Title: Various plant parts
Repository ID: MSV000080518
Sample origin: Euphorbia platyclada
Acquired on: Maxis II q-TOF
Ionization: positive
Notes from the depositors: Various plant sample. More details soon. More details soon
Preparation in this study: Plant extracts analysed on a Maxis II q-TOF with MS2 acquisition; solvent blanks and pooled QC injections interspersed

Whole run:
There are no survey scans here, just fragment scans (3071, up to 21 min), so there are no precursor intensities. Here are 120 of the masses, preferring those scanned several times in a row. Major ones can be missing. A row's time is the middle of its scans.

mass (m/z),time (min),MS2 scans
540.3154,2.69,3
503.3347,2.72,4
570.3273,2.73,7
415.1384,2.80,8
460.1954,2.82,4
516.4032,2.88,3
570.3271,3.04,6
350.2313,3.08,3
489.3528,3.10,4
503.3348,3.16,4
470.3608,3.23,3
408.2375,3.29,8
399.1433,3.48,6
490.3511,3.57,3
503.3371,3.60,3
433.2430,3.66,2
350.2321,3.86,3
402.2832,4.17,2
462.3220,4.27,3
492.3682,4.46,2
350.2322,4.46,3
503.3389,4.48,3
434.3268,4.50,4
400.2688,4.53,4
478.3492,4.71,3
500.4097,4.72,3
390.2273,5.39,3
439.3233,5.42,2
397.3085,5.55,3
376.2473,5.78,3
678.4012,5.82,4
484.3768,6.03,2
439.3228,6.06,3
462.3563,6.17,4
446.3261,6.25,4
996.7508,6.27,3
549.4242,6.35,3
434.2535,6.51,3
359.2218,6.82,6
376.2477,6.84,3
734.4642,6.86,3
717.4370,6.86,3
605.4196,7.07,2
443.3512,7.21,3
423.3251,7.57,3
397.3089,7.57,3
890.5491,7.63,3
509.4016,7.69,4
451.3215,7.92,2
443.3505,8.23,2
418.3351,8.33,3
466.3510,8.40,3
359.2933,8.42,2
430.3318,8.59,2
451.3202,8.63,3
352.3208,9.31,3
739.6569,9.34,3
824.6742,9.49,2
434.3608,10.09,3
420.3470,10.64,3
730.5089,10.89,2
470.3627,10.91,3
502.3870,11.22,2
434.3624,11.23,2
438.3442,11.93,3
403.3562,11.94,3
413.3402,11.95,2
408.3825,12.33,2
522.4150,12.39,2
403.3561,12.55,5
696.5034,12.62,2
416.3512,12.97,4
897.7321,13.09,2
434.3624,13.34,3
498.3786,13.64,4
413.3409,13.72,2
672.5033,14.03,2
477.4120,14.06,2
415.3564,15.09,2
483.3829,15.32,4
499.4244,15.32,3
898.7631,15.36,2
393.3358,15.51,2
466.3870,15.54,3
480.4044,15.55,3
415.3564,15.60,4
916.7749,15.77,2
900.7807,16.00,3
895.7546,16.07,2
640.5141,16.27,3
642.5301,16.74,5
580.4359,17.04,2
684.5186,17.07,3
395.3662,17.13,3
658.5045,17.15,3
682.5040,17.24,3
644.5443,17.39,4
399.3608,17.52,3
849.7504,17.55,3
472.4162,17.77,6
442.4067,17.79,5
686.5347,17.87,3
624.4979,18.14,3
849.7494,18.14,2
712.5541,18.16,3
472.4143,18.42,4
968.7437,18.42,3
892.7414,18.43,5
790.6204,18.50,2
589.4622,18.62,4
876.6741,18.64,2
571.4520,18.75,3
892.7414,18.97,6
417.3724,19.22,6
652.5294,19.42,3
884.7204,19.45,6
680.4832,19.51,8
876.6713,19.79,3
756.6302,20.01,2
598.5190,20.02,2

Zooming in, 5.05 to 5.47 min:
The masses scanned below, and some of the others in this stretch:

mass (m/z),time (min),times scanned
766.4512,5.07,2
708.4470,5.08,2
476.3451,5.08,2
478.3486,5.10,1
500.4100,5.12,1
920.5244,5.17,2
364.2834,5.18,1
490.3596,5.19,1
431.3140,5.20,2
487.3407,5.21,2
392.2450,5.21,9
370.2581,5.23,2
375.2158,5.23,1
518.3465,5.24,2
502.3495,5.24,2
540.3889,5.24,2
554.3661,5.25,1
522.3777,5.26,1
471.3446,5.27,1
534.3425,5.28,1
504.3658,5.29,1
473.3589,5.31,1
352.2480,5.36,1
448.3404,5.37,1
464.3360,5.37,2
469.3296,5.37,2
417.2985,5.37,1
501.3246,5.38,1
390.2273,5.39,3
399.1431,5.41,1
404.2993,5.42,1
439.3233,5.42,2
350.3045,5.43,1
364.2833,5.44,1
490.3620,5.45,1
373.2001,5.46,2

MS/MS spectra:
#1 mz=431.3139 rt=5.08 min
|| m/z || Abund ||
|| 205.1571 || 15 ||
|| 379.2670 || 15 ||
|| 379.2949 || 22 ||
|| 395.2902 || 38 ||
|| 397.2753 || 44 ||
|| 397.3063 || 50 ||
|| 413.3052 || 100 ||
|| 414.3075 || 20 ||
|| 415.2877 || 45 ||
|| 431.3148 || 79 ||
Ion formula probably C27H43O4+. This scan alone may not settle the call.
Annotated peaks: m/z 205.1571 C14H21O+; m/z 395.2902 C27H39O2+ loss of 2 H2O; m/z 397.2753 C26H37O3+; m/z 413.3052 C27H41O3+ loss of H2O; m/z 415.2877 C26H39O4+ loss of CH4; m/z 431.3148 precursor

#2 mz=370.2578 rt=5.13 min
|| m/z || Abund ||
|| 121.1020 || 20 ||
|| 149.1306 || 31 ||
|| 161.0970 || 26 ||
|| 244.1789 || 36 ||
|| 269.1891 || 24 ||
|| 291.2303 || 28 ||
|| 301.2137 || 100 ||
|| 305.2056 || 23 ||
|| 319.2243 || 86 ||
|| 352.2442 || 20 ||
Ion formula probably C20H36NO5+.
Annotated peaks: m/z 161.0970 C11H13O+; m/z 269.1891 C19H25O+; m/z 291.2303 C19H31O2+ loss of CH5NO3; m/z 352.2442 C20H34NO4+ loss of H2O

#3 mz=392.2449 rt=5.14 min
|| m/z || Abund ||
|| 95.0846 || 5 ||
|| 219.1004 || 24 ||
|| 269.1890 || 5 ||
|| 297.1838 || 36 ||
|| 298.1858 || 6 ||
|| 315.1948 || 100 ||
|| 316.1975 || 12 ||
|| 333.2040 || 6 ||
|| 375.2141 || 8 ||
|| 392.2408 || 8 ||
Ion C22H34NO5+, likely [M+NH4]+ of C22H30O5; structure open.
Annotated peaks: m/z 95.0846 C7H11+; m/z 219.1004 C13H15O3+; m/z 269.1890 C19H25O+; m/z 297.1838 C20H25O2+; m/z 315.1948 C20H27O3+ loss of C2H7NO2; m/z 333.2040 C20H29O4+ loss of C2H5NO; m/z 375.2141 C22H31O5+ loss of NH3; m/z 392.2408 precursor

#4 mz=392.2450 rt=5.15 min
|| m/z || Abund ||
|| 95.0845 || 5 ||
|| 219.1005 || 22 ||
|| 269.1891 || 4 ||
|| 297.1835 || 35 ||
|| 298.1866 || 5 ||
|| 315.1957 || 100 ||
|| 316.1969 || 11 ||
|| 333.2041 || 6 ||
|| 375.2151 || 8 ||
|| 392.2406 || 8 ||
Ion C22H34NO5+, likely [M+NH4]+ of C22H30O5; structure open.
Annotated peaks: m/z 95.0845 C7H11+; m/z 219.1005 C13H15O3+; m/z 269.1891 C19H25O+; m/z 297.1835 C20H25O2+; m/z 315.1957 C20H27O3+ loss of C2H7NO2; m/z 333.2041 C20H29O4+ loss of C2H5NO; m/z 375.2151 C22H31O5+ loss of NH3; m/z 392.2406 precursor

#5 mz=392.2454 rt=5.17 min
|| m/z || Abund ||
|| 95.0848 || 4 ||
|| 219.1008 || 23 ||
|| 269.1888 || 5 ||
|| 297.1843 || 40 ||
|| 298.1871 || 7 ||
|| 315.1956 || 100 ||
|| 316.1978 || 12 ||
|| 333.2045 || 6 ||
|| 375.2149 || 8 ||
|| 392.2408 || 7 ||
Ion C22H34NO5+, likely [M+NH4]+ of C22H30O5; structure open.
Annotated peaks: m/z 95.0848 C7H11+; m/z 219.1008 C13H15O3+; m/z 269.1888 C19H25O+; m/z 297.1843 C20H25O2+; m/z 315.1956 C20H27O3+ loss of C2H7NO2; m/z 333.2045 C20H29O4+ loss of C2H5NO; m/z 375.2149 C22H31O5+ loss of NH3; m/z 392.2408 precursor

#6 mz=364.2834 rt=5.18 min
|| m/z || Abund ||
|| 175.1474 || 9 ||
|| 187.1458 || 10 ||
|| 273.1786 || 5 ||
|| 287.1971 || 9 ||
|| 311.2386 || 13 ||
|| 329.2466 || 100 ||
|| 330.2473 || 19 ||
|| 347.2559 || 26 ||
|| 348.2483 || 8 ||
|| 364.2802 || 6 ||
The ion is C22H38NO3+.
Annotated peaks: m/z 175.1474 C13H19+; m/z 187.1458 C14H19+; m/z 287.1971 C19H27O2+; m/z 311.2386 C22H31O+ loss of 2 H2O + NH3; m/z 329.2466 C22H33O2+ loss of H2O + NH3; m/z 347.2559 C22H35O3+ loss of NH3; m/z 364.2802 precursor

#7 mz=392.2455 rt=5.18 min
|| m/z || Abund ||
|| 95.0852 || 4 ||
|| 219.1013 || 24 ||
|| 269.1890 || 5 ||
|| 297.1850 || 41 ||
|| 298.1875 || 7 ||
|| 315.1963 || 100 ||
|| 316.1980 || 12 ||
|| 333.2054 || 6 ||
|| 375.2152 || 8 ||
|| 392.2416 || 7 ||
Ion C22H34NO5+, likely [M+NH4]+ of C22H30O5; structure open.
Annotated peaks: m/z 95.0852 C7H11+; m/z 219.1013 C13H15O3+; m/z 269.1890 C19H25O+; m/z 297.1850 C20H25O2+; m/z 315.1963 C20H27O3+ loss of C2H7NO2; m/z 333.2054 C20H29O4+ loss of C2H5NO; m/z 375.2152 C22H31O5+ loss of NH3; m/z 392.2416 precursor

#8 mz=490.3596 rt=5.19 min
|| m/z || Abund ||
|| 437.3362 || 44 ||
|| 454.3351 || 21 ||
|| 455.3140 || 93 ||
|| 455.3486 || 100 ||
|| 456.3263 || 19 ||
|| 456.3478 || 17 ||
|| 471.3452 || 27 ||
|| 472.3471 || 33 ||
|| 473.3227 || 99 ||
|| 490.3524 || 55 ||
Precursor loses H2O to 472.3471, 2 H2O to 454.3351. Ranked ion formulas (unconfirmed): C28H48N3O4+ 0.14. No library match.

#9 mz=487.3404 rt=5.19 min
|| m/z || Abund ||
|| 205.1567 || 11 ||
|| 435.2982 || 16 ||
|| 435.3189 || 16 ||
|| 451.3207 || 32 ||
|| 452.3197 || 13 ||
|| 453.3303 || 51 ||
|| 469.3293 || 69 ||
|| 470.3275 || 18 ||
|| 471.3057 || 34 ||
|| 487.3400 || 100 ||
Ion formula probably C30H47O5+.
Annotated peaks: m/z 205.1567 C14H21O+; m/z 451.3207 C30H43O3+ loss of 2 H2O; m/z 469.3293 C30H45O4+ loss of H2O; m/z 471.3057 C29H43O5+ loss of CH4; m/z 487.3400 precursor

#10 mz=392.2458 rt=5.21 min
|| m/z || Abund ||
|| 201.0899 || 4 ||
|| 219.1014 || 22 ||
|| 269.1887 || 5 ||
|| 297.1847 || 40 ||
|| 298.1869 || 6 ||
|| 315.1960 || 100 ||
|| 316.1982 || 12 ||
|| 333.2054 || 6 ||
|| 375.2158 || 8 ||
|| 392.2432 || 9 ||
Ion C22H34NO5+, likely [M+NH4]+ of C22H30O5; structure open.
Annotated peaks: m/z 219.1014 C13H15O3+; m/z 269.1887 C19H25O+; m/z 297.1847 C20H25O2+; m/z 315.1960 C20H27O3+ loss of C2H7NO2; m/z 333.2054 C20H29O4+ loss of C2H5NO; m/z 375.2158 C22H31O5+ loss of NH3; m/z 392.2432 precursor

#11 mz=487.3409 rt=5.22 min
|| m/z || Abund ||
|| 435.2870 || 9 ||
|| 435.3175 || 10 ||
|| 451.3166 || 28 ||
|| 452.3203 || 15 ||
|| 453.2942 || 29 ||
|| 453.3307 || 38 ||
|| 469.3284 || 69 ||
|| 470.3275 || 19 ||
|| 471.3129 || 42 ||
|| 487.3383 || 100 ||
The ion is C30H47O5+.
Annotated peaks: m/z 435.2870 C29H39O3+; m/z 451.3166 C30H43O3+ loss of 2 H2O; m/z 453.2942 C29H41O4+; m/z 469.3284 C30H45O4+ loss of H2O; m/z 471.3129 C29H43O5+ loss of CH4; m/z 487.3383 precursor

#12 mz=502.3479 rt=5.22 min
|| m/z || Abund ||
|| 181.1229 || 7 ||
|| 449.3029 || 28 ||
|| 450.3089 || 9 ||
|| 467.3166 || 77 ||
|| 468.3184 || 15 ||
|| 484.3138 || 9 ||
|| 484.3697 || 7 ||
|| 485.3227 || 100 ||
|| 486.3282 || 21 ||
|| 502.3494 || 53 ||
Ion C30H48NO5+, likely [M+NH4]+ of C30H44O5; structure open.
Annotated peaks: m/z 181.1229 C11H17O2+; m/z 449.3029 C30H41O3+ loss of 2 H2O + NH3; m/z 467.3166 C30H43O4+ loss of H2O + NH3; m/z 485.3227 C30H45O5+ loss of NH3; m/z 502.3494 precursor

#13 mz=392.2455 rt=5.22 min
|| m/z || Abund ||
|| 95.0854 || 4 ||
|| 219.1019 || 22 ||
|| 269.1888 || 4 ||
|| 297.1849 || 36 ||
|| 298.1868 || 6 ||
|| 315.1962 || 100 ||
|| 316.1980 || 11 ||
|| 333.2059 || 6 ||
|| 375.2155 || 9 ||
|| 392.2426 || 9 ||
Ion C22H34NO5+, likely [M+NH4]+ of C22H30O5; structure open.
Annotated peaks: m/z 95.0854 C7H11+; m/z 219.1019 C13H15O3+; m/z 269.1888 C19H25O+; m/z 297.1849 C20H25O2+; m/z 315.1962 C20H27O3+ loss of C2H7NO2; m/z 333.2059 C20H29O4+ loss of C2H5NO; m/z 375.2155 C22H31O5+ loss of NH3; m/z 392.2426 precursor

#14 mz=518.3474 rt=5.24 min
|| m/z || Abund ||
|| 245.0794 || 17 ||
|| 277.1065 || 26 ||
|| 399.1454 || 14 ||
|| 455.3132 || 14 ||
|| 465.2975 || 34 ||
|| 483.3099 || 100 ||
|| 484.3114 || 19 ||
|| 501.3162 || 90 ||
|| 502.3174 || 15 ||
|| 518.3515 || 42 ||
Ion C30H48NO6+, likely [M+NH4]+ of C30H44O6; structure open.
Annotated peaks: m/z 245.0794 C14H13O4+; m/z 277.1065 C15H17O5+; m/z 455.3132 C29H43O4+ loss of CH5NO2; m/z 465.2975 C30H41O4+ loss of 2 H2O + NH3; m/z 483.3099 C30H43O5+ loss of H2O + NH3; m/z 501.3162 C30H45O6+ loss of NH3; m/z 518.3515 precursor

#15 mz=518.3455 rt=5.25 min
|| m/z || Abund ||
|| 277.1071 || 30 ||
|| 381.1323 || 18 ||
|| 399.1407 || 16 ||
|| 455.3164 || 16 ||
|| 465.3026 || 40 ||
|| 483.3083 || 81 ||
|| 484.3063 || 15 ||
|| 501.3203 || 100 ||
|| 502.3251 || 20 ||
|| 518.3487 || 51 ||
Ion C30H48NO6+, likely [M+NH4]+ of C30H44O6; structure open.
Annotated peaks: m/z 277.1071 C15H17O5+; m/z 455.3164 C29H43O4+ loss of CH5NO2; m/z 465.3026 C30H41O4+ loss of 2 H2O + NH3; m/z 483.3083 C30H43O5+ loss of H2O + NH3; m/z 484.3063 C29H42NO5+; m/z 501.3203 C30H45O6+ loss of NH3; m/z 518.3487 precursor

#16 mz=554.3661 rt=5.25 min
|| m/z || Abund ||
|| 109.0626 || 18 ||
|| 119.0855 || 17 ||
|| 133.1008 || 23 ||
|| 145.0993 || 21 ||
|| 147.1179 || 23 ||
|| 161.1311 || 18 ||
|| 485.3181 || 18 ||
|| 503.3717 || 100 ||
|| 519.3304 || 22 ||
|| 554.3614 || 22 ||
Ion C30H52NO8+, likely [M+NH4]+ of C30H48O8; structure open. This scan alone may not settle the call.
Annotated peaks: m/z 119.0855 C9H11+; m/z 145.0993 C11H13+; m/z 147.1179 C11H15+; m/z 519.3304 C30H47O7+ loss of H2O + NH3; m/z 554.3614 precursor
Ranked candidates for C30H48O8 [M+NH4]+: Pladienolide B, CCC(O)C(C)C1OC1CC(C)C=CC=C(C)C1OC(=O)CC(O)CCC(C)(O)C(OC(C)=O)C=CC1C 14%; something else 86%

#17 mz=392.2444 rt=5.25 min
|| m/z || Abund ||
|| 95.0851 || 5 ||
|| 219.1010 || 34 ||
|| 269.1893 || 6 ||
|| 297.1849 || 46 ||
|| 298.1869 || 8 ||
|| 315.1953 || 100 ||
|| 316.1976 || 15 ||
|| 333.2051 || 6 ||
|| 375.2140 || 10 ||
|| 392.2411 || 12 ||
Ion C22H34NO5+, likely [M+NH4]+ of C22H30O5; structure open.
Annotated peaks: m/z 95.0851 C7H11+; m/z 219.1010 C13H15O3+; m/z 269.1893 C19H25O+; m/z 297.1849 C20H25O2+; m/z 315.1953 C20H27O3+ loss of C2H7NO2; m/z 333.2051 C20H29O4+ loss of C2H5NO; m/z 375.2140 C22H31O5+ loss of NH3; m/z 392.2411 precursor

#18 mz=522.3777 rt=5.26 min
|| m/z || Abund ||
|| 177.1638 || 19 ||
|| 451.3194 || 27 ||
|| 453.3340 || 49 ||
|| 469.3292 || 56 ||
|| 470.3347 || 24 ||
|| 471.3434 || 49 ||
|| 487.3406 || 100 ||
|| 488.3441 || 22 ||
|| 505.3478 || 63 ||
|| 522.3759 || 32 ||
Ion C30H52NO6+, likely [M+NH4]+ of C30H48O6; structure open.
Annotated peaks: m/z 451.3194 C30H43O3+; m/z 469.3292 C30H45O4+ loss of 2 H2O + NH3; m/z 487.3406 C30H47O5+ loss of H2O + NH3; m/z 505.3478 C30H49O6+ loss of NH3; m/z 522.3759 precursor

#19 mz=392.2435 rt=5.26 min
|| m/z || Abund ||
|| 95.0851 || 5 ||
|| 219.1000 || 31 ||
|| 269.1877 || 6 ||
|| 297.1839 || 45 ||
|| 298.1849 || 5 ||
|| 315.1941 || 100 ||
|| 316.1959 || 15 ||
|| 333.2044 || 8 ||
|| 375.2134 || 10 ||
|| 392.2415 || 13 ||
Ion C22H34NO5+, likely [M+NH4]+ of C22H30O5; structure open.
Annotated peaks: m/z 95.0851 C7H11+; m/z 219.1000 C13H15O3+; m/z 269.1877 C19H25O+; m/z 297.1839 C20H25O2+; m/z 315.1941 C20H27O3+ loss of C2H7NO2; m/z 333.2044 C20H29O4+ loss of C2H5NO; m/z 375.2134 C22H31O5+ loss of NH3; m/z 392.2415 precursor

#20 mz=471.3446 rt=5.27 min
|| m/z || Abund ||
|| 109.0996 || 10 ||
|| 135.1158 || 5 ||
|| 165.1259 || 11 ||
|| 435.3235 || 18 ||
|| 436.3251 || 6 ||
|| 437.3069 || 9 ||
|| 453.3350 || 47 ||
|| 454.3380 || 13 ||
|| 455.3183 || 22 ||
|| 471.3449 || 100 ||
The ion is C30H47O4+.
Annotated peaks: m/z 109.0996 C8H13+; m/z 135.1158 C10H15+; m/z 165.1259 C11H17O+; m/z 435.3235 C30H43O2+ loss of 2 H2O; m/z 437.3069 C29H41O3+; m/z 453.3350 C30H45O3+ loss of H2O; m/z 455.3183 C29H43O4+ loss of CH4; m/z 471.3449 precursor
Ranked candidates for C30H46O4 [M+H]+: enoxolone, CC1(C(=O)O)CCC2(C)CCC3(C)C(=CC(=O)C4C5(C)CCC(O)C(C)(C)C5CCC43C)C2C1 10%; something else 90%

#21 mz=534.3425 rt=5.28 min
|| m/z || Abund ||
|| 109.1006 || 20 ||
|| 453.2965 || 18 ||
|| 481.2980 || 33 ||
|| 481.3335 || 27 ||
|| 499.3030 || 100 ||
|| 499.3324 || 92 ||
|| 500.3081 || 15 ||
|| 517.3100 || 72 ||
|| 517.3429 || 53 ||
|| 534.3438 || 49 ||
Ion formula probably C30H48NO7+.
Annotated peaks: m/z 109.1006 C8H13+; m/z 453.2965 C29H41O4+; m/z 481.2980 C30H41O5+ loss of 2 H2O + NH3; m/z 499.3030 C30H43O6+ loss of H2O + NH3; m/z 517.3100 C30H45O7+ loss of NH3; m/z 534.3438 precursor
Ranked candidates for C30H44O7 [M+NH4]+: Ganoderic acid A, CC(CC(=O)CC(C)C1CC(O)C2(C)C3=C(C(=O)CC12C)C1(C)CCC(=O)C(C)(C)C1CC3O)C(=O)O 24%; something else 76%

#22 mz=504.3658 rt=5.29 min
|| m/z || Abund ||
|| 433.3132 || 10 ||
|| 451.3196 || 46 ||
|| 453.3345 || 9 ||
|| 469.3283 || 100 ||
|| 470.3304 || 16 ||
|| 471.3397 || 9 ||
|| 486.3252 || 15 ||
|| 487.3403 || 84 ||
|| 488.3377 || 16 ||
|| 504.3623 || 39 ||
Ion C30H50NO5+, likely [M+NH4]+ of C30H46O5; structure open.
Annotated peaks: m/z 433.3132 C30H41O2+; m/z 451.3196 C30H43O3+ loss of 2 H2O + NH3; m/z 469.3283 C30H45O4+ loss of H2O + NH3; m/z 487.3403 C30H47O5+ loss of NH3; m/z 488.3377 C29H46NO5+ loss of CH4; m/z 504.3623 precursor

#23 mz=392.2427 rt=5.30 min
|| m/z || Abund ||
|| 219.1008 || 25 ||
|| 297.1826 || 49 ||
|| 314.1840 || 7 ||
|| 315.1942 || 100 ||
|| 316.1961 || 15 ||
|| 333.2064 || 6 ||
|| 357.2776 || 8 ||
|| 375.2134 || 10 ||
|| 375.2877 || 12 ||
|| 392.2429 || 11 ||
Ion C22H34NO5+, likely [M+NH4]+ of C22H30O5; structure open.
Annotated peaks: m/z 219.1008 C13H15O3+; m/z 297.1826 C20H25O2+; m/z 315.1942 C20H27O3+ loss of C2H7NO2; m/z 333.2064 C20H29O4+ loss of C2H5NO; m/z 375.2134 C22H31O5+ loss of NH3; m/z 392.2429 precursor

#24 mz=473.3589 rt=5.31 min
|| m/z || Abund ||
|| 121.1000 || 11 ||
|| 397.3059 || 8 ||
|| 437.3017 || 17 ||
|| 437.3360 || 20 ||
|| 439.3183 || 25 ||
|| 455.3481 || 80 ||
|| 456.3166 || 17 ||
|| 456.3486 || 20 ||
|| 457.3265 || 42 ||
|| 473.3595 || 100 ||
Ion formula probably C30H49O4+.
Annotated peaks: m/z 397.3059 C27H41O2+ loss of C3H8O2; m/z 437.3360 C30H45O2+ loss of 2 H2O; m/z 439.3183 C29H43O3+; m/z 455.3481 C30H47O3+ loss of H2O; m/z 457.3265 C29H45O4+ loss of CH4; m/z 473.3595 precursor

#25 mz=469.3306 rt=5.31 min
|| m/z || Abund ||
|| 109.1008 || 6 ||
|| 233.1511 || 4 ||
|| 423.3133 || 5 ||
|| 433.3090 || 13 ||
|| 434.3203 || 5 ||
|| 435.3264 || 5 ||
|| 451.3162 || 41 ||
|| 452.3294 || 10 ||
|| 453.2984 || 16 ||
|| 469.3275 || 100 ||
The ion is C30H45O4+.
Annotated peaks: m/z 109.1008 C8H13+; m/z 233.1511 C15H21O2+; m/z 433.3090 C30H41O2+ loss of 2 H2O; m/z 451.3162 C30H43O3+ loss of H2O; m/z 453.2984 C29H41O4+ loss of CH4; m/z 469.3275 precursor

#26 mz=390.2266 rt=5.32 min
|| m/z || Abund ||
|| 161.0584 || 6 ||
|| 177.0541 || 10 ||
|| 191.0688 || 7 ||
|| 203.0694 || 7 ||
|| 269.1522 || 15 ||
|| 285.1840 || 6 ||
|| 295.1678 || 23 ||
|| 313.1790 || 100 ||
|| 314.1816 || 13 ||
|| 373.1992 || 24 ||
Ion C22H32NO5+, likely [M+NH4]+ of C22H28O5; structure open.
Annotated peaks: m/z 161.0584 C10H9O2+; m/z 177.0541 C10H9O3+; m/z 191.0688 C11H11O3+; m/z 203.0694 C12H11O3+; m/z 269.1522 C18H21O2+; m/z 285.1840 C19H25O2+; m/z 295.1678 C20H23O2+; m/z 313.1790 C20H25O3+ loss of C2H7NO2; m/z 373.1992 C22H29O5+ loss of NH3

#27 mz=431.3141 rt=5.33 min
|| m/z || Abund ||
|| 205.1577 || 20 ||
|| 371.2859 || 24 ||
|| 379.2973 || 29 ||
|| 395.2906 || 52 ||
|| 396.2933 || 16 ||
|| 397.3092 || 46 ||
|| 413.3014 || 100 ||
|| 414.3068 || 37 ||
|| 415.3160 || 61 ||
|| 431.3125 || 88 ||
Ion formula probably C27H43O4+.

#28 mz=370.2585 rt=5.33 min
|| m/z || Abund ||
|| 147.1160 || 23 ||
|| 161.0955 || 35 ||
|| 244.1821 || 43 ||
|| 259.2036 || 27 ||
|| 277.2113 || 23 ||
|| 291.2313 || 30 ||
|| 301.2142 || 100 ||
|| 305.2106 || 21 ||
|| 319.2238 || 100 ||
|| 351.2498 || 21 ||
The ion is C20H36NO5+.

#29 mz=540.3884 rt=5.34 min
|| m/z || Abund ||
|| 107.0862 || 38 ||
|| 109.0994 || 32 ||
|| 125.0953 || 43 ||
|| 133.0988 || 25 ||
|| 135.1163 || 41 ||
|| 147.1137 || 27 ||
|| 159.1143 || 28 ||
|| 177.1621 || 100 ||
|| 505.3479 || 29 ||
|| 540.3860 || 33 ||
The ion is C30H54NO7+. This scan alone may not settle the call.
Annotated peaks: m/z 107.0862 C8H11+; m/z 109.0994 C8H13+; m/z 125.0953 C8H13O+; m/z 135.1163 C10H15+; m/z 505.3479 C30H49O6+ loss of H2O + NH3; m/z 540.3860 precursor

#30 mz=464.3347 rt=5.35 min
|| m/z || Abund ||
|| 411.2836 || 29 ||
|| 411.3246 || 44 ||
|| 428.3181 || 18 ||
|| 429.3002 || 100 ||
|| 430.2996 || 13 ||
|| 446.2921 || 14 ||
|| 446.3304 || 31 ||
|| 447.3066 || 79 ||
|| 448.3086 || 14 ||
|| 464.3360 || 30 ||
Ion formula probably C27H46NO5+.
Annotated peaks: m/z 411.2836 C27H39O3+ loss of 2 H2O + NH3; m/z 428.3181 C27H42NO3+ loss of 2 H2O; m/z 429.3002 C27H41O4+ loss of H2O + NH3; m/z 446.3304 C27H44NO4+ loss of H2O; m/z 447.3066 C27H43O5+ loss of NH3; m/z 464.3360 precursor

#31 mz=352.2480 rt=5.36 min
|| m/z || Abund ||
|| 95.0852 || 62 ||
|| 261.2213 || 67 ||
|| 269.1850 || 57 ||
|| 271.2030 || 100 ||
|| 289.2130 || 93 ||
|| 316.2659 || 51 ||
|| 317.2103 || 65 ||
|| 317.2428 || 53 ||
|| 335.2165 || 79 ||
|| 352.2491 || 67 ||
The ion is C20H34NO4+.
Annotated peaks: m/z 95.0852 C7H11+; m/z 261.2213 C18H29O+ loss of C2H5NO3; m/z 271.2030 C19H27O+; m/z 289.2130 C19H29O2+ loss of CH5NO2; m/z 317.2103 C20H29O3+ loss of H2O + NH3; m/z 352.2491 precursor

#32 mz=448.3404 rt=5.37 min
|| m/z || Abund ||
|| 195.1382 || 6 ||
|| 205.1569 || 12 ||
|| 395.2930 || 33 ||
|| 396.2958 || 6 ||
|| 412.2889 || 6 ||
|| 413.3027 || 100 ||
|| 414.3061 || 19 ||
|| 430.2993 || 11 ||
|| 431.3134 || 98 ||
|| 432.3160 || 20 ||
Ion C27H46NO4+, likely [M+NH4]+ of C27H42O4; structure open.
Annotated peaks: m/z 195.1382 C12H19O2+; m/z 205.1569 C14H21O+; m/z 395.2930 C27H39O2+ loss of 2 H2O + NH3; m/z 413.3027 C27H41O3+ loss of H2O + NH3; m/z 431.3134 C27H43O4+ loss of NH3

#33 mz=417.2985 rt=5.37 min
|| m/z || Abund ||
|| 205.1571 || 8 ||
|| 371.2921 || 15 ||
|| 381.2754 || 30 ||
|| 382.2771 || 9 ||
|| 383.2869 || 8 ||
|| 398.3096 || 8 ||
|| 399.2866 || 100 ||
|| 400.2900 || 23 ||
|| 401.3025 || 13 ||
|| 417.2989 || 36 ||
Ion formula probably C26H41O4+.
Annotated peaks: m/z 205.1571 C14H21O+; m/z 371.2921 C25H39O2+ loss of CH2O2; m/z 381.2754 C26H37O2+ loss of 2 H2O; m/z 399.2866 C26H39O3+ loss of H2O; m/z 417.2989 precursor

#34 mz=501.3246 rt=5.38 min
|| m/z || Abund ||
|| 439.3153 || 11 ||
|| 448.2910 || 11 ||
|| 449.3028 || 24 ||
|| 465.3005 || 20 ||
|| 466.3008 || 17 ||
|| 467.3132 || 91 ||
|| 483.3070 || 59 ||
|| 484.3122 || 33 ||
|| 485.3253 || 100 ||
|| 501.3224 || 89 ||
Ion formula probably C30H45O6+.

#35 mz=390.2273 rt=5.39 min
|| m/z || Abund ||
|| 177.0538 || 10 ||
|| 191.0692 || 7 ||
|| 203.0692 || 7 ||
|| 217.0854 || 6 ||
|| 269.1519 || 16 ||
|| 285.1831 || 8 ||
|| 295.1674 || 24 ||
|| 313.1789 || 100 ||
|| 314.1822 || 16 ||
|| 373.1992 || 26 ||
Ion C22H32NO5+, likely [M+NH4]+ of C22H28O5; structure open.
Annotated peaks: m/z 177.0538 C10H9O3+; m/z 191.0692 C11H11O3+; m/z 203.0692 C12H11O3+; m/z 217.0854 C13H13O3+; m/z 269.1519 C18H21O2+; m/z 285.1831 C19H25O2+; m/z 295.1674 C20H23O2+; m/z 313.1789 C20H25O3+ loss of C2H7NO2; m/z 373.1992 C22H29O5+ loss of NH3

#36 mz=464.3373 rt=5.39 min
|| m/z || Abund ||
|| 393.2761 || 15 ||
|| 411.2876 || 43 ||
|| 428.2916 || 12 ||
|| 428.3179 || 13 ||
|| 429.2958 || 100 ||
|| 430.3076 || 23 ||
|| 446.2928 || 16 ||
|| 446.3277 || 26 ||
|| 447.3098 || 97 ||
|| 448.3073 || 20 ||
The ion is C27H46NO5+.
Annotated peaks: m/z 393.2761 C27H37O2+; m/z 411.2876 C27H39O3+ loss of 2 H2O + NH3; m/z 428.3179 C27H42NO3+ loss of 2 H2O; m/z 429.2958 C27H41O4+ loss of H2O + NH3; m/z 446.3277 C27H44NO4+ loss of H2O; m/z 447.3098 C27H43O5+ loss of NH3; m/z 448.3073 C26H42NO5+ loss of CH4

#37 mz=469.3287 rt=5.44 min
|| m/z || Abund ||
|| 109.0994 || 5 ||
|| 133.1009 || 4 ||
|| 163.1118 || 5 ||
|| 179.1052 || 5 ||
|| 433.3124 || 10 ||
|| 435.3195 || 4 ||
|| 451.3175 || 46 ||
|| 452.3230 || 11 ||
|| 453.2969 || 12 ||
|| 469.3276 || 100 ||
Ion formula probably C30H45O4+.
Annotated peaks: m/z 109.0994 C8H13+; m/z 163.1118 C11H15O+; m/z 179.1052 C11H15O2+; m/z 433.3124 C30H41O2+ loss of 2 H2O; m/z 451.3175 C30H43O3+ loss of H2O; m/z 453.2969 C29H41O4+ loss of CH4; m/z 469.3276 precursor

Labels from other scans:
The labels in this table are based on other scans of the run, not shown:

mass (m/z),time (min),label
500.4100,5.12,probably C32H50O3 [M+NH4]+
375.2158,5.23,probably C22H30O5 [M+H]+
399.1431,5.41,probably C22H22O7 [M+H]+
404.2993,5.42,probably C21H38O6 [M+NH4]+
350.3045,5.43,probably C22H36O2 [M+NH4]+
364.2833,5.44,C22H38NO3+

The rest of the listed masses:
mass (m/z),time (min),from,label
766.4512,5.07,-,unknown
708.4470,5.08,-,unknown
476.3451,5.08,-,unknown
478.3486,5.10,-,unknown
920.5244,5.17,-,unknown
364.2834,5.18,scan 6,C22H38NO3+
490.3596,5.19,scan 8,unknown
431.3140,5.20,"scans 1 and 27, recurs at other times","tentatively C27H43O4+ (perhaps background, or a peak's tail)"
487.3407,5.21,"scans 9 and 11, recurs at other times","tentatively C30H47O5+ (perhaps background, or a peak's tail)"
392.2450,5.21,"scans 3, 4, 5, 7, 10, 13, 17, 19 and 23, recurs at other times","probably C22H30O5 [M+NH4]+ (perhaps background, or a peak's tail)"
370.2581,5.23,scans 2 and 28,tentatively C20H36NO5+
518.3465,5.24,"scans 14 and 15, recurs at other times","probably C30H44O6 [M+NH4]+ (perhaps background, or a peak's tail)"
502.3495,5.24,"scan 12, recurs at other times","probably C30H44O5 [M+NH4]+ (perhaps background, or a peak's tail)"
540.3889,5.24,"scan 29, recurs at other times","probably C30H54NO7+ (perhaps background, or a peak's tail)"
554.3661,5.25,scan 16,probably C30H48O8 [M+NH4]+
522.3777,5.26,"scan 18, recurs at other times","probably C30H48O6 [M+NH4]+ (perhaps background, or a peak's tail)"
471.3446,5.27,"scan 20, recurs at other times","C30H47O4+ (perhaps background, or a peak's tail)"
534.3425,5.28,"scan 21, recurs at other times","tentatively C30H48NO7+ (perhaps background, or a peak's tail)"
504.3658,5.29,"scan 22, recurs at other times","probably C30H46O5 [M+NH4]+ (perhaps background, or a peak's tail)"
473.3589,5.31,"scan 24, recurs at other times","tentatively C30H49O4+ (perhaps background, or a peak's tail)"
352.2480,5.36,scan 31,C20H34NO4+
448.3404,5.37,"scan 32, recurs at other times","probably C27H42O4 [M+NH4]+ (perhaps background, or a peak's tail)"
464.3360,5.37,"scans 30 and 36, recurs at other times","tentatively C27H46NO5+ (perhaps background, or a peak's tail)"
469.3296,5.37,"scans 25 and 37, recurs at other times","C30H45O4+ (perhaps background, or a peak's tail)"
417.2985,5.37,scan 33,tentatively C26H41O4+
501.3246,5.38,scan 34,tentatively C30H45O6+
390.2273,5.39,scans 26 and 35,probably C22H28O5 [M+NH4]+
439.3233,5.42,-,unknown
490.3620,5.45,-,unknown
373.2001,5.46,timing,probably [M+H]+ of the molecule that gives 390.2273 (C22H28O5)

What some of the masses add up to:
- At 5.39 min, 2 masses probably come from one molecule, C22H28O5: 390.2273 [M+NH4]+ and 373.2001 [M+H]+.